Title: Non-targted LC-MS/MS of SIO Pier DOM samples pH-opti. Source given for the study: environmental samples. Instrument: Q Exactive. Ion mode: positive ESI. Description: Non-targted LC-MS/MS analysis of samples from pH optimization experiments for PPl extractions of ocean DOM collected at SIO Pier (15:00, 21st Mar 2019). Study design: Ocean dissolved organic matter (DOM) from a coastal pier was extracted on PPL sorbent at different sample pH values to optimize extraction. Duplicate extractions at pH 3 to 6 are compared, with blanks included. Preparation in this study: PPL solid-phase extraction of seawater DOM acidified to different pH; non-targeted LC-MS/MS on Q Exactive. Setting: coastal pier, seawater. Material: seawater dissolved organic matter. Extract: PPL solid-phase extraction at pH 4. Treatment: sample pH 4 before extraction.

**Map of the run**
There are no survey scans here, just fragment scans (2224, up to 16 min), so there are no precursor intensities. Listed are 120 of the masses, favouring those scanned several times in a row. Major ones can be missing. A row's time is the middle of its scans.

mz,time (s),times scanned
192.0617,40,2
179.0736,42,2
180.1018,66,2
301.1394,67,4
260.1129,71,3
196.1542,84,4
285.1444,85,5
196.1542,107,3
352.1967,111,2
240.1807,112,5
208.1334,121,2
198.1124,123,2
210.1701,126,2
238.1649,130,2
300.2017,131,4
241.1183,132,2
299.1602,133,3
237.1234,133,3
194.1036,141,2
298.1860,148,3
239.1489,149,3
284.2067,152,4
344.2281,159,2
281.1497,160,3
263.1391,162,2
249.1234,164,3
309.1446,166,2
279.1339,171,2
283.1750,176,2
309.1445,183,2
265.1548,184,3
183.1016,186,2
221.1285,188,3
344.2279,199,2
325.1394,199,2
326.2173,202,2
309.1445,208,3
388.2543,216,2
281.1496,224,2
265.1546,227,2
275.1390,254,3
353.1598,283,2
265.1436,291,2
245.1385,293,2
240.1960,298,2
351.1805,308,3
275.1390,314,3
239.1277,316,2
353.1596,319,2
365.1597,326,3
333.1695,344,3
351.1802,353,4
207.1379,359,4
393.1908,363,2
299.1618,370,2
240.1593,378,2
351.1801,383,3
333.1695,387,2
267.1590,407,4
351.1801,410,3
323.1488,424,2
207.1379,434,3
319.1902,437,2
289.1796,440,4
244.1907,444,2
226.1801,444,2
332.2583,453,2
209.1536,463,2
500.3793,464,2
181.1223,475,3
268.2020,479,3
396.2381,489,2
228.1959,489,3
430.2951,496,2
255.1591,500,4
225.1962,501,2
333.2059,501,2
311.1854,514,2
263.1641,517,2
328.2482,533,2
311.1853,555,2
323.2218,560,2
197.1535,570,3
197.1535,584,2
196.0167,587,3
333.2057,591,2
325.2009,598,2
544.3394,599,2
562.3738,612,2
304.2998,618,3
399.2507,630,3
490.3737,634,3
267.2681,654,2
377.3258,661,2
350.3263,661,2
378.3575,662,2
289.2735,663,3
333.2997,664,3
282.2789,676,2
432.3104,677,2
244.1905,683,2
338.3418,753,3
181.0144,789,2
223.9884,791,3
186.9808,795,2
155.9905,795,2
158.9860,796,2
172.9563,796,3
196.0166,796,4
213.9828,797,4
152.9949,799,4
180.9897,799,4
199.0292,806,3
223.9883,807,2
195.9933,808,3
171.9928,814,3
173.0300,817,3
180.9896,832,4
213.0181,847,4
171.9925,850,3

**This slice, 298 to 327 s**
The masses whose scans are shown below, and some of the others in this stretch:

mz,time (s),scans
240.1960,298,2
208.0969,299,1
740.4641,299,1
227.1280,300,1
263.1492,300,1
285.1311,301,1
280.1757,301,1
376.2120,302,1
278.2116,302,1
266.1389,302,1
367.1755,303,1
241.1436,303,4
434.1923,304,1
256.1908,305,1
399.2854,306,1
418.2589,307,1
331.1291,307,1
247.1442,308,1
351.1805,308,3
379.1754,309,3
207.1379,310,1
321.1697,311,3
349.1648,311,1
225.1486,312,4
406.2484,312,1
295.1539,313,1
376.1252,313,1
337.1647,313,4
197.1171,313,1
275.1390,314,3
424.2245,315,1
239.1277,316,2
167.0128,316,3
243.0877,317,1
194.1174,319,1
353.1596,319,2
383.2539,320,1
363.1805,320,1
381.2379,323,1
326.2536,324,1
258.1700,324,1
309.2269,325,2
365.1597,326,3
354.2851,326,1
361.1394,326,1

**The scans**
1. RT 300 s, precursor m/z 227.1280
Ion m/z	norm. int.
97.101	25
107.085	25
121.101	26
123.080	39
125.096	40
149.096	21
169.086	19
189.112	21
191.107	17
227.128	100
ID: Ion formula C12H19O4+; adduct and structure open. Estimated probability 1.00.
Assigned peaks: 97.101 = C7H13+ (loss of C5H6O4); 107.085 = C8H11+ (loss of C4H8O4); 121.101 = C9H13+ (loss of C3H6O4); 123.080 = C8H11O+ (loss of C4H8O3); 125.096 = C8H13O+ (loss of C4H6O3); 149.096 = C10H13O+ (loss of C2H6O3); 169.086 = C9H13O3+ (loss of C3H6O); 189.112 = C9H17O4+ (loss of C3H2); 191.107 = C12H15O2+ (loss of 2 H2O); 227.128 = precursor

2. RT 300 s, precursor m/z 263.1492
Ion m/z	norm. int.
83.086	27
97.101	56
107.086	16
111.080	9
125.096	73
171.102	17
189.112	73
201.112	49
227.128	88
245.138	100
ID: [M+H]+ of C12H22O6; a weak lead is bis(2-hydroxyethyl) octanedioate, O=C(CCCCCCC(=O)OCCO)OCCO or something close to it. Estimated probability 0.51.
Assigned peaks: 83.086 = C6H11+ (loss of C6H12O6); 97.101 = C7H13+ (loss of C5H10O6); 107.086 = C8H11+; 111.080 = C7H11O+ (loss of C5H12O5); 125.096 = C8H13O+ (loss of C4H10O5); 171.102 = C9H15O3+ (loss of C3H8O3); 189.112 = C9H17O4+ (loss of C3H6O2); 201.112 = C10H17O4+ (loss of C2H6O2); 227.128 = C12H19O4+ (loss of 2 H2O); 245.138 = C12H21O5+ (loss of H2O)
Candidates for C12H22O6 [M+H]+, with the chance of each: bis(2-hydroxyethyl) octanedioate, O=C(CCCCCCC(=O)OCCO)OCCO (27%); other (73%)

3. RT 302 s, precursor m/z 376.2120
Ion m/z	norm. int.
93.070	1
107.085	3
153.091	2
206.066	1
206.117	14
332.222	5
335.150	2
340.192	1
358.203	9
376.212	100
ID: Ion formula C21H30NO5+; adduct and structure open. Estimated probability 1.00.
Assigned peaks: 93.070 = C7H9+; 107.085 = C8H11+; 153.091 = C9H13O2+; 206.117 = C12H16NO2+ (loss of C9H14O3); 332.222 = C20H30NO3+ (loss of CO2); 376.212 = precursor

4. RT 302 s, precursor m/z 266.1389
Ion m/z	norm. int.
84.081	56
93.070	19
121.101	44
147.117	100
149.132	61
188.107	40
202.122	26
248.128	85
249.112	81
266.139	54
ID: Ion formula C14H20NO4+; adduct and structure open. Estimated probability 0.99.
Assigned peaks: 84.081 = C5H10N+ (loss of C9H10O4); 93.070 = C7H9+ (loss of C7H11NO4); 121.101 = C9H13+ (loss of C5H7NO4); 147.117 = C11H15+ (loss of C3H5NO4); 149.132 = C11H17+ (loss of C3H3NO4); 188.107 = C12H14NO+ (loss of C2H6O3); 202.122 = C13H16NO+ (loss of CH2O2 + H2O); 248.128 = C14H18NO3+ (loss of H2O); 249.112 = C14H17O4+ (loss of NH3); 266.139 = precursor

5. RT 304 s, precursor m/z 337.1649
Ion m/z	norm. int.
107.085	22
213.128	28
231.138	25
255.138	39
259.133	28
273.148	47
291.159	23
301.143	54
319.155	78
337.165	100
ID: C18H25O6+; most likely C18H24O6 as [M+H]+. No structure assigned. Estimated probability 0.93.
Assigned peaks: 107.085 = C8H11+; 213.128 = C15H17O+ (loss of C3H8O5); 231.138 = C15H19O2+ (loss of C3H6O4); 255.138 = C17H19O2+; 259.133 = C16H19O3+ (loss of C2H6O3); 273.148 = C17H21O3+ (loss of CH2O2 + H2O); 291.159 = C17H23O4+ (loss of CH2O2); 301.143 = C18H21O4+ (loss of 2 H2O); 337.165 = precursor

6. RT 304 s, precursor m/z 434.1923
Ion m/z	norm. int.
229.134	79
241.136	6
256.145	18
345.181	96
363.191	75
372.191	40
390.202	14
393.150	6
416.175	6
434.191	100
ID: Mass differences fit CO2 to 390.202. Ranked ion formulas (unconfirmed): C21H28N3O7+ 0.68. If right, neutral C21H27N3O7, [M+H]+. Under C21H28N3O7+: peaks explained: 390.202 C20H28N3O5+, 372.191 C20H26N3O4+, 363.191 C19H27N2O5+, 345.181 C19H25N2O4+, 256.145 C15H18N3O+, 229.134 C14H17N2O+.

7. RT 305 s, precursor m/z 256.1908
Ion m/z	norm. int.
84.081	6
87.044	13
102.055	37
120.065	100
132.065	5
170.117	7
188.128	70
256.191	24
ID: Ion formula C14H26NO3+; adduct and structure open. Estimated probability 0.99.
Assigned peaks: 84.081 = C5H10N+ (loss of C9H16O3); 87.044 = C4H7O2+ (loss of C10H19NO); 102.055 = C4H8NO2+ (loss of C10H18O); 120.065 = C4H10NO3+ (loss of C10H16); 132.065 = C5H10NO3+ (loss of C9H16); 170.117 = C9H16NO2+ (loss of C5H10O); 188.128 = C9H18NO3+ (loss of C5H8); 256.191 = precursor

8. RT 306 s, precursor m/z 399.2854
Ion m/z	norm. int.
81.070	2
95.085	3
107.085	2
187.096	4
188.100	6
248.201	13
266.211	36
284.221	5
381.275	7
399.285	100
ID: C21H39N2O5+; most likely C21H38N2O5 as [M+H]+. No structure assigned. Estimated probability 0.85.
Assigned peaks: 81.070 = C6H9+; 95.085 = C7H11+; 107.085 = C8H11+; 187.096 = C9H15O4+; 248.201 = C16H26NO+ (loss of C5H13NO4); 266.211 = C16H28NO2+ (loss of C5H11NO3); 284.221 = C16H30NO3+ (loss of C5H9NO2); 381.275 = C21H37N2O4+ (loss of H2O); 399.285 = precursor

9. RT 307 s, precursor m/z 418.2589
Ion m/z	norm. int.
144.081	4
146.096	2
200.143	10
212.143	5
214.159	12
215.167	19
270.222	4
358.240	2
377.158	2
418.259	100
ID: C24H36NO5+; most likely C24H35NO5 as [M+H]+. No structure assigned. Estimated probability 0.77.
Assigned peaks: 144.081 = C10H10N+; 146.096 = C10H12N+; 200.143 = C14H18N+; 212.143 = C15H18N+; 214.159 = C15H20N+; 215.167 = C15H21N+•; 270.222 = C19H28N+ (loss of C5H8O5); 418.259 = precursor

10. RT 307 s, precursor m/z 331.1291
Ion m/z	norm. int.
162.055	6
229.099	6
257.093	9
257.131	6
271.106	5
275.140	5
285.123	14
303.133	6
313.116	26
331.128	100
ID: Ion formula C17H19N2O5+; adduct and structure open.

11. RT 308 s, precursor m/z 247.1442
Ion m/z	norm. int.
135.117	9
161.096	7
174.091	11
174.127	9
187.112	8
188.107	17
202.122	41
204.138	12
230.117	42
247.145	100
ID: Ion formula C14H19N2O2+; adduct and structure open. Estimated probability 0.97.
Assigned peaks: 135.117 = C10H15+ (loss of C4H4N2O2); 161.096 = C11H13O+ (loss of C3H6N2O); 174.091 = C11H12NO+ (loss of C3H7NO); 174.127 = C12H16N+ (loss of C2H3NO2); 187.112 = C13H15O+ (loss of CH4N2O); 188.107 = C12H14NO+ (loss of C2H5NO); 202.122 = C13H16NO+ (loss of CH3NO); 204.138 = C13H18NO+ (loss of HNCO); 230.117 = C14H16NO2+ (loss of NH3); 247.145 = precursor

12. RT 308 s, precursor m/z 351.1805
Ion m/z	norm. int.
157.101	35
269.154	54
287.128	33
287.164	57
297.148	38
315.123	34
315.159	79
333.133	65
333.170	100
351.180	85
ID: C19H27O6+; most likely C19H26O6 as [M+H]+. No structure assigned. Estimated probability 0.86.
Assigned peaks: 157.101 = C12H13+ (loss of C7H14O6); 269.154 = C18H21O2+; 287.128 = C17H19O4+; 287.164 = C18H23O3+ (loss of CH2O2 + H2O); 297.148 = C19H21O3+ (loss of 3 H2O); 315.159 = C19H23O4+ (loss of 2 H2O); 351.180 = precursor

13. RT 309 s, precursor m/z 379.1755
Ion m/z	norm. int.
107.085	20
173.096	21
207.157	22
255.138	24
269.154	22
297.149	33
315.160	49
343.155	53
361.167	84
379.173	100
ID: C20H27O7+; most likely C20H26O7 as [M+H]+. No structure assigned. Estimated probability 0.92.
Assigned peaks: 107.085 = C8H11+; 173.096 = C12H13O+; 255.138 = C17H19O2+ (loss of C3H8O5); 269.154 = C18H21O2+ (loss of C2H6O5); 297.149 = C19H21O3+; 379.173 = precursor

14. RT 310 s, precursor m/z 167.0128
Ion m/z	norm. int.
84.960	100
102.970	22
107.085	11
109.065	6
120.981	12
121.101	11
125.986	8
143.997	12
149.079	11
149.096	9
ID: Reads as inorganic or metal-containing ion. Estimated probability 0.80.

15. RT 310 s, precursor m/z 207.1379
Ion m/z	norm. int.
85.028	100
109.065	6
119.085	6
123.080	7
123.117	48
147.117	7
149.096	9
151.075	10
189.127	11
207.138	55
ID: Ion formula C13H19O2+; adduct and structure open. Estimated probability 1.00.
Assigned peaks: 85.028 = C4H5O2+ (loss of C9H14); 109.065 = C7H9O+ (loss of C6H10O); 119.085 = C9H11+ (loss of C4H8O2); 123.080 = C8H11O+ (loss of C5H8O); 123.117 = C9H15+ (loss of C4H4O2); 147.117 = C11H15+ (loss of C2H4O2); 149.096 = C10H13O+ (loss of C3H6O); 151.075 = C9H11O2+ (loss of C4H8); 189.127 = C13H17O+ (loss of H2O); 207.138 = precursor

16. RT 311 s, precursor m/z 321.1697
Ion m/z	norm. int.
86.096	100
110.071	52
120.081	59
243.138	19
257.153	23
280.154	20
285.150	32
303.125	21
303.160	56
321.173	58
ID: Mass differences fit CH2O2 + H2O to 257.153. Small ions: 120.081 C8H10N+, 110.071 C5H8N3+, 86.096 C5H12N+. Possible markers: 120.081 (phenylalanine immonium), 110.071 (histidine immonium), 86.096 (leucine or isoleucine immonium).

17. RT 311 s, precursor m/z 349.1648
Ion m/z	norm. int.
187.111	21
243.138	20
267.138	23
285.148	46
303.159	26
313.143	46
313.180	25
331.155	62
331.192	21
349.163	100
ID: C19H25O6+; most likely C19H24O6 as [M+H]+. No structure assigned. Estimated probability 0.86.
Assigned peaks: 187.111 = C13H15O+ (loss of C6H10O5); 243.138 = C16H19O2+ (loss of C3H6O4); 267.138 = C18H19O2+; 285.148 = C18H21O3+ (loss of CH2O2 + H2O); 303.159 = C18H23O4+ (loss of CH2O2); 313.143 = C19H21O4+ (loss of 2 H2O); 331.155 = C19H23O5+ (loss of H2O); 349.163 = precursor

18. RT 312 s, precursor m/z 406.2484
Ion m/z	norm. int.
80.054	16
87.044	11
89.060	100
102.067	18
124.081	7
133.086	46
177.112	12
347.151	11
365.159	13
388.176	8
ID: Small ions: 133.086 C6H13O3+, 89.060 C4H9O2+, 87.044 C4H7O2+. Possible markers: 133.086 (polyethylene glycol unit), 89.060 (polyethylene glycol unit).

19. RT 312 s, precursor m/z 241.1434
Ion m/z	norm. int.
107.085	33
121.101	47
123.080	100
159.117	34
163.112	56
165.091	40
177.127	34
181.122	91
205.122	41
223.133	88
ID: C13H21O4+; most likely C13H20O4 as [M+H]+. No structure assigned. Estimated probability 0.91.
Assigned peaks: 107.085 = C8H11+ (loss of C5H10O4); 121.101 = C9H13+ (loss of C4H8O4); 123.080 = C8H11O+ (loss of C5H10O3); 159.117 = C12H15+; 163.112 = C11H15O+ (loss of C2H6O3); 165.091 = C10H13O2+ (loss of C3H8O2); 177.127 = C12H17O+ (loss of CH2O2 + H2O); 181.122 = C11H17O2+ (loss of C2H4O2); 205.122 = C13H17O2+ (loss of 2 H2O); 223.133 = C13H19O3+ (loss of H2O)

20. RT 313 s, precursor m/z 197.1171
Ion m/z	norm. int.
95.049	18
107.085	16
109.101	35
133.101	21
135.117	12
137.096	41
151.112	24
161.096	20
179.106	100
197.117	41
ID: C11H17O3+; most likely C11H16O3 as [M+H]+. No structure assigned. Estimated probability 0.76.
Assigned peaks: 95.049 = C6H7O+ (loss of C5H10O2); 107.085 = C8H11+ (loss of C3H6O3); 109.101 = C8H13+ (loss of C3H4O3); 133.101 = C10H13+ (loss of CH2O2 + H2O); 135.117 = C10H15+ (loss of CH2O3); 137.096 = C9H13O+ (loss of C2H4O2); 151.112 = C10H15O+ (loss of CH2O2); 161.096 = C11H13O+ (loss of 2 H2O); 179.106 = C11H15O2+ (loss of H2O); 197.117 = precursor
Candidates for C11H16O3 [M+H]+, with the chance of each: Loliolide, CC1(C)CC(O)CC2(C)OC(=O)C=C12 (14%); other (86%)

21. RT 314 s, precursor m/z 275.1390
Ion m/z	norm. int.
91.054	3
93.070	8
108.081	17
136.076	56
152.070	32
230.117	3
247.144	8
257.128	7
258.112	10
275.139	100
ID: C15H19N2O3+; most likely C15H18N2O3 as [M+H]+. No structure assigned. Estimated probability 0.97.
Assigned peaks: 91.054 = C7H7+ (loss of C8H12N2O3); 93.070 = C7H9+ (loss of C8H10N2O3); 108.081 = C7H10N+ (loss of C8H9NO3); 136.076 = C8H10NO+ (loss of C7H9NO2); 152.070 = C8H10NO2+ (loss of C7H9NO); 230.117 = C14H16NO2+ (loss of CH3NO); 247.144 = C14H19N2O2+ (loss of CO); 257.128 = C15H17N2O2+ (loss of H2O); 258.112 = C15H16NO3+ (loss of NH3); 275.139 = precursor

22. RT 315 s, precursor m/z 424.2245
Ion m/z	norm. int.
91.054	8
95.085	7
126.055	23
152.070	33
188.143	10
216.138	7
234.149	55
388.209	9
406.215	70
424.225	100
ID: C23H35ClNO4+; most likely C23H34ClNO4 as [M+H]+. No structure assigned. Estimated probability 0.87.
Assigned peaks: 91.054 = C7H7+; 95.085 = C7H11+; 126.055 = C6H8NO2+; 152.070 = C8H10NO2+; 188.143 = C13H18N+; 216.138 = C14H18NO+; 234.149 = C14H20NO2+ (loss of C9H15ClO2); 424.225 = precursor

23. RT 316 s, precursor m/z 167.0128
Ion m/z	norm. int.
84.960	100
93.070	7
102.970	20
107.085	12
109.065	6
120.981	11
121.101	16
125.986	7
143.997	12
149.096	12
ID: Reads as inorganic or metal-containing ion. This scan alone may not settle the call. Estimated probability 0.78.

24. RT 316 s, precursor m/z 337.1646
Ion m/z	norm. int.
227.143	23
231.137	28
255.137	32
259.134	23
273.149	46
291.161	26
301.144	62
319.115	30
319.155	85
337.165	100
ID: C18H25O6+; most likely C18H24O6 as [M+H]+. No structure assigned. Estimated probability 0.97.
Assigned peaks: 227.143 = C16H19O+ (loss of C2H6O5); 231.137 = C15H19O2+ (loss of C3H6O4); 255.137 = C17H19O2+; 273.149 = C17H21O3+ (loss of CH2O2 + H2O); 301.144 = C18H21O4+ (loss of 2 H2O); 337.165 = precursor

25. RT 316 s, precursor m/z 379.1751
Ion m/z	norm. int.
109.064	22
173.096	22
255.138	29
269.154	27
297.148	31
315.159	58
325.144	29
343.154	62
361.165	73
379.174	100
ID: C20H27O7+; most likely C20H26O7 as [M+H]+. No structure assigned. Estimated probability 0.93.
Assigned peaks: 109.064 = C7H9O+; 173.096 = C12H13O+; 255.138 = C17H19O2+ (loss of C3H8O5); 269.154 = C18H21O2+ (loss of C2H6O5); 297.148 = C19H21O3+; 315.159 = C19H23O4+ (loss of CH2O2 + H2O); 325.144 = C20H21O4+ (loss of 3 H2O); 343.154 = C20H23O5+ (loss of 2 H2O); 361.165 = C20H25O6+ (loss of H2O); 379.174 = precursor

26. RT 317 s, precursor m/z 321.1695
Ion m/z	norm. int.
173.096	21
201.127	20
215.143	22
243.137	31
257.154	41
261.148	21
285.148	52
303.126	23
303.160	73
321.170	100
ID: C18H25O5+; most likely C18H24O5 as [M+H]+. No structure assigned. Estimated probability 0.89.
Assigned peaks: 173.096 = C12H13O+ (loss of C6H12O4); 201.127 = C14H17O+ (loss of C4H8O4); 215.143 = C15H19O+ (loss of C3H6O4); 243.137 = C16H19O2+ (loss of C2H6O3); 257.154 = C17H21O2+ (loss of CH2O2 + H2O); 261.148 = C16H21O3+ (loss of C2H4O2); 285.148 = C18H21O3+ (loss of 2 H2O); 303.160 = C18H23O4+ (loss of H2O); 321.170 = precursor

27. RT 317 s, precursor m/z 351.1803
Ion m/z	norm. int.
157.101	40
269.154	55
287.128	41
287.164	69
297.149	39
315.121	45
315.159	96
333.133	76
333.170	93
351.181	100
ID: C19H27O6+; most likely C19H26O6 as [M+H]+. No structure assigned. Estimated probability 0.87.
Assigned peaks: 157.101 = C12H13+ (loss of C7H14O6); 269.154 = C18H21O2+; 287.128 = C17H19O4+; 287.164 = C18H23O3+ (loss of CH2O2 + H2O); 297.149 = C19H21O3+ (loss of 3 H2O); 315.159 = C19H23O4+ (loss of 2 H2O); 333.170 = C19H25O5+ (loss of H2O); 351.181 = precursor

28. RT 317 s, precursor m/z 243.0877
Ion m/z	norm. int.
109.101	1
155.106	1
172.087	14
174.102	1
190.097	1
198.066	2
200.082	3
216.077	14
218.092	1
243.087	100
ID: Putatively lumichrome (C12H10N4O2, [M+H]+): Cc1cc2nc3[nH]c(=O)[nH]c(=O)c3nc2cc1C.
Assigned peaks: 172.087 = C10H10N3+ (loss of C2HNO2); 198.066 = C11H8N3O+ (loss of CH3NO); 200.082 = C11H10N3O+ (loss of HNCO); 216.077 = C11H10N3O2+ (loss of HCN); 243.087 = precursor

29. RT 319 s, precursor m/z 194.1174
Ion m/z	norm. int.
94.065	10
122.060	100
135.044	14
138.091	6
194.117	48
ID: Ion formula C11H16NO2+; adduct and structure open. Estimated probability 1.00.
Assigned peaks: 94.065 = C6H8N+ (loss of C5H8O2); 122.060 = C7H8NO+ (loss of C4H8O); 135.044 = C8H7O2+ (loss of C3H9N); 138.091 = C8H12NO+ (loss of C3H4O); 194.117 = precursor

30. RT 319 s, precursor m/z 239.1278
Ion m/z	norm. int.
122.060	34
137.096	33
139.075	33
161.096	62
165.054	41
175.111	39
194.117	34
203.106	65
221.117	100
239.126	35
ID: C13H19O4+; most likely C13H18O4 as [M+H]+. No structure assigned. Estimated probability 0.89.
Assigned peaks: 137.096 = C9H13O+ (loss of C4H6O3); 139.075 = C8H11O2+ (loss of C5H8O2); 161.096 = C11H13O+ (loss of C2H6O3); 165.054 = C9H9O3+ (loss of C4H10O); 175.111 = C12H15O+ (loss of CH2O2 + H2O); 203.106 = C13H15O2+ (loss of 2 H2O); 221.117 = C13H17O3+ (loss of H2O); 239.126 = precursor

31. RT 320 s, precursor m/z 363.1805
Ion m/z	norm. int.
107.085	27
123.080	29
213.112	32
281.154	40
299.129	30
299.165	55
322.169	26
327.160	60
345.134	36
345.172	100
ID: Mass differences fit 2 H2O to 327.160, CH2O2 + H2O to 299.165. Small ions: 123.080 C8H11O+, 107.085 C8H11+.

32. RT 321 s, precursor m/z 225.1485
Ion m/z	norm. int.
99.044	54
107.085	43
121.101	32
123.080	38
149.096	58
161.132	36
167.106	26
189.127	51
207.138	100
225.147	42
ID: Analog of 7-methylidene-10-oxo-4-propan-2-ylundec-5-enoic acid (C=C(C=CC(CCC(=O)O)C(C)C)CCC(C)=O); mass difference -28.0313, -C2H4. So [M+H]+ of C13H20O3. The link is tentative.
Assigned peaks: 99.044 = C5H7O2+ (loss of C8H14O); 107.085 = C8H11+ (loss of C5H10O3); 121.101 = C9H13+ (loss of C4H8O3); 123.080 = C8H11O+ (loss of C5H10O2); 149.096 = C10H13O+ (loss of C3H8O2); 161.132 = C12H17+ (loss of CH2O2 + H2O); 167.106 = C10H15O2+ (loss of C3H6O); 189.127 = C13H17O+ (loss of 2 H2O); 207.138 = C13H19O2+ (loss of H2O); 225.147 = precursor

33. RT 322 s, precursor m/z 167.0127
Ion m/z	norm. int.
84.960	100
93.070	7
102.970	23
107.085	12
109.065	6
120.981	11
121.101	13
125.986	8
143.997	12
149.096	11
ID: Reads as inorganic or metal-containing ion. This scan alone may not settle the call. Estimated probability 0.78.

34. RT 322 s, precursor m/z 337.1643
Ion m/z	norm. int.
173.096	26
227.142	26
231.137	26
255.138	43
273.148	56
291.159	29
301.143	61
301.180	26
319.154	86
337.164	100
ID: C18H25O6+; most likely C18H24O6 as [M+H]+. No structure assigned. Estimated probability 0.95.
Assigned peaks: 173.096 = C12H13O+ (loss of C6H12O5); 227.142 = C16H19O+ (loss of C2H6O5); 231.137 = C15H19O2+ (loss of C3H6O4); 255.138 = C17H19O2+; 273.148 = C17H21O3+ (loss of CH2O2 + H2O); 291.159 = C17H23O4+ (loss of CH2O2); 301.143 = C18H21O4+ (loss of 2 H2O); 319.154 = C18H23O5+ (loss of H2O); 337.164 = precursor

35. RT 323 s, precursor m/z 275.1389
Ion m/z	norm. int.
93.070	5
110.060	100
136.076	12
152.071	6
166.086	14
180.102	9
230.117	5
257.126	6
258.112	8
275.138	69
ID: Ion formula C15H19N2O3+; adduct and structure open. Estimated probability 0.94.
Assigned peaks: 93.070 = C7H9+ (loss of C8H10N2O3); 110.060 = C6H8NO+ (loss of C9H11NO2); 136.076 = C8H10NO+ (loss of C7H9NO2); 152.071 = C8H10NO2+ (loss of C7H9NO); 166.086 = C9H12NO2+ (loss of C6H7NO); 180.102 = C10H14NO2+ (loss of C5H5NO); 230.117 = C14H16NO2+ (loss of CH3NO); 258.112 = C15H16NO3+ (loss of NH3); 275.138 = precursor

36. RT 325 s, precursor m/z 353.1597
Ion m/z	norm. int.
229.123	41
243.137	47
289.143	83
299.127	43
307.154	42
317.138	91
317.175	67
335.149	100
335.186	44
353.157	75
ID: C18H25O7+; most likely C18H24O7 as [M+H]+. No structure assigned. Estimated probability 0.84.
Assigned peaks: 229.123 = C15H17O2+ (loss of C3H8O5); 243.137 = C16H19O2+ (loss of C2H6O5); 289.143 = C17H21O4+ (loss of CH2O2 + H2O); 299.127 = C18H19O4+ (loss of 3 H2O); 307.154 = C17H23O5+ (loss of CH2O2); 317.138 = C18H21O5+ (loss of 2 H2O); 335.149 = C18H23O6+ (loss of H2O); 353.157 = precursor
Candidates for C18H24O7 [M+H]+, with the chance of each: CC1C(=O)OC2CC34C5CC(C(C)(C)C)C3C(O)OC4(C(=O)O5)C21O (7%); CC1C2OC3=C(C(=O)OC3(C)O)C(=O)C1(C)C1CCCCC1(O)C2O (5%); other (88%)

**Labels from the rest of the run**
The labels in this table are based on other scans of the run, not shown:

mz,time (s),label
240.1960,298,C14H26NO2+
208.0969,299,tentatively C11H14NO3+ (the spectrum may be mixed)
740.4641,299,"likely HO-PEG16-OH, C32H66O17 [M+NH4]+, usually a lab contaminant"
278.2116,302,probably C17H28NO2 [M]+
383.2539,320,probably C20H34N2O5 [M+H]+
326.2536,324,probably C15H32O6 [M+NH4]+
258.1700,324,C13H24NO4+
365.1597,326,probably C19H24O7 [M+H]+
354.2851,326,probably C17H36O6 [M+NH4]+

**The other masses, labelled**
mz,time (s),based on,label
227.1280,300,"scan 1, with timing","probably [M+H-2H2O]+ of the molecule that gives 263.1492 (tentatively bis(2-hydroxyethyl) octanedioate or an isomer), usually a lab contaminant"
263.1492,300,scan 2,"tentatively bis(2-hydroxyethyl) octanedioate or an isomer, C12H22O6 [M+H]+, usually a lab contaminant"
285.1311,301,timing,"probably [M+Na]+ of the molecule that gives 263.1492 (tentatively bis(2-hydroxyethyl) octanedioate or an isomer), usually a lab contaminant"
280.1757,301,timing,"probably [M+NH4]+ of the molecule that gives 263.1492 (tentatively bis(2-hydroxyethyl) octanedioate or an isomer), usually a lab contaminant"
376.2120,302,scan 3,C21H30NO5+
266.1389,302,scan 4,C14H20NO4+
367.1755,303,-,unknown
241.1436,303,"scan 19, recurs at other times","probably C13H20O4 [M+H]+ (perhaps background, or a peak's tail)"
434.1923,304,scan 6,unknown
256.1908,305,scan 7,C14H26NO3+
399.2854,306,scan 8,probably C21H38N2O5 [M+H]+
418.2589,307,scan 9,probably C24H35NO5 [M+H]+
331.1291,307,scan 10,probably C17H19N2O5+
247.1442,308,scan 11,C14H19N2O2+
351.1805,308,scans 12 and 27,probably C19H26O6 [M+H]+
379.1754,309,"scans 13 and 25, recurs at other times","probably C20H26O7 [M+H]+ (perhaps background, or a peak's tail)"
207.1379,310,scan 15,C13H19O2+
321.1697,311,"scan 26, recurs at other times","probably C18H24O5 [M+H]+ (perhaps background, or a peak's tail)"
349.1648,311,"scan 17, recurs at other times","probably C19H24O6 [M+H]+ (perhaps background, or a peak's tail)"
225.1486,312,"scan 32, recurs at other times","probably C13H20O3 [M+H]+ (perhaps background, or a peak's tail)"
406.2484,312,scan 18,unknown
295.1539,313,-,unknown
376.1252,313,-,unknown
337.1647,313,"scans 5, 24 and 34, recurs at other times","probably C18H24O6 [M+H]+ (perhaps background, or a peak's tail)"
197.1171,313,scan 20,probably C11H16O3 [M+H]+
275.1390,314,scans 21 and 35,probably C15H18N2O3 [M+H]+
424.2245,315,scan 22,probably C23H34ClNO4 [M+H]+
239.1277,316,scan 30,probably C13H18O4 [M+H]+
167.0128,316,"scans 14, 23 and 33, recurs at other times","probably an inorganic or metal-containing ion (perhaps background, or a peak's tail)"
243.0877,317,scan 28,"putatively lumichrome, C12H10N4O2 [M+H]+"
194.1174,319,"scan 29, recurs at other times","C11H16NO2+ (perhaps background, or a peak's tail)"
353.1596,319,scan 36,probably C18H24O7 [M+H]+
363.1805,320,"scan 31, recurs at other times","unknown (perhaps background, or a peak's tail)"
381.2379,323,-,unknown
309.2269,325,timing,probably [M+H]+ of the molecule that gives 326.2536 (C15H32O6)
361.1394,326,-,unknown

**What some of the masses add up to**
- At 300 s, 4 masses probably come from one molecule, tentatively bis(2-hydroxyethyl) octanedioate or an isomer (C12H22O6), usually a lab contaminant: 263.1492 [M+H]+, 285.1311 [M+Na]+, 280.1757 [M+NH4]+ and 227.1280 [M+H-2H2O]+.
- At 324 s, 2 masses probably come from one molecule, C15H32O6: 326.2536 [M+NH4]+ and 309.2269 [M+H]+.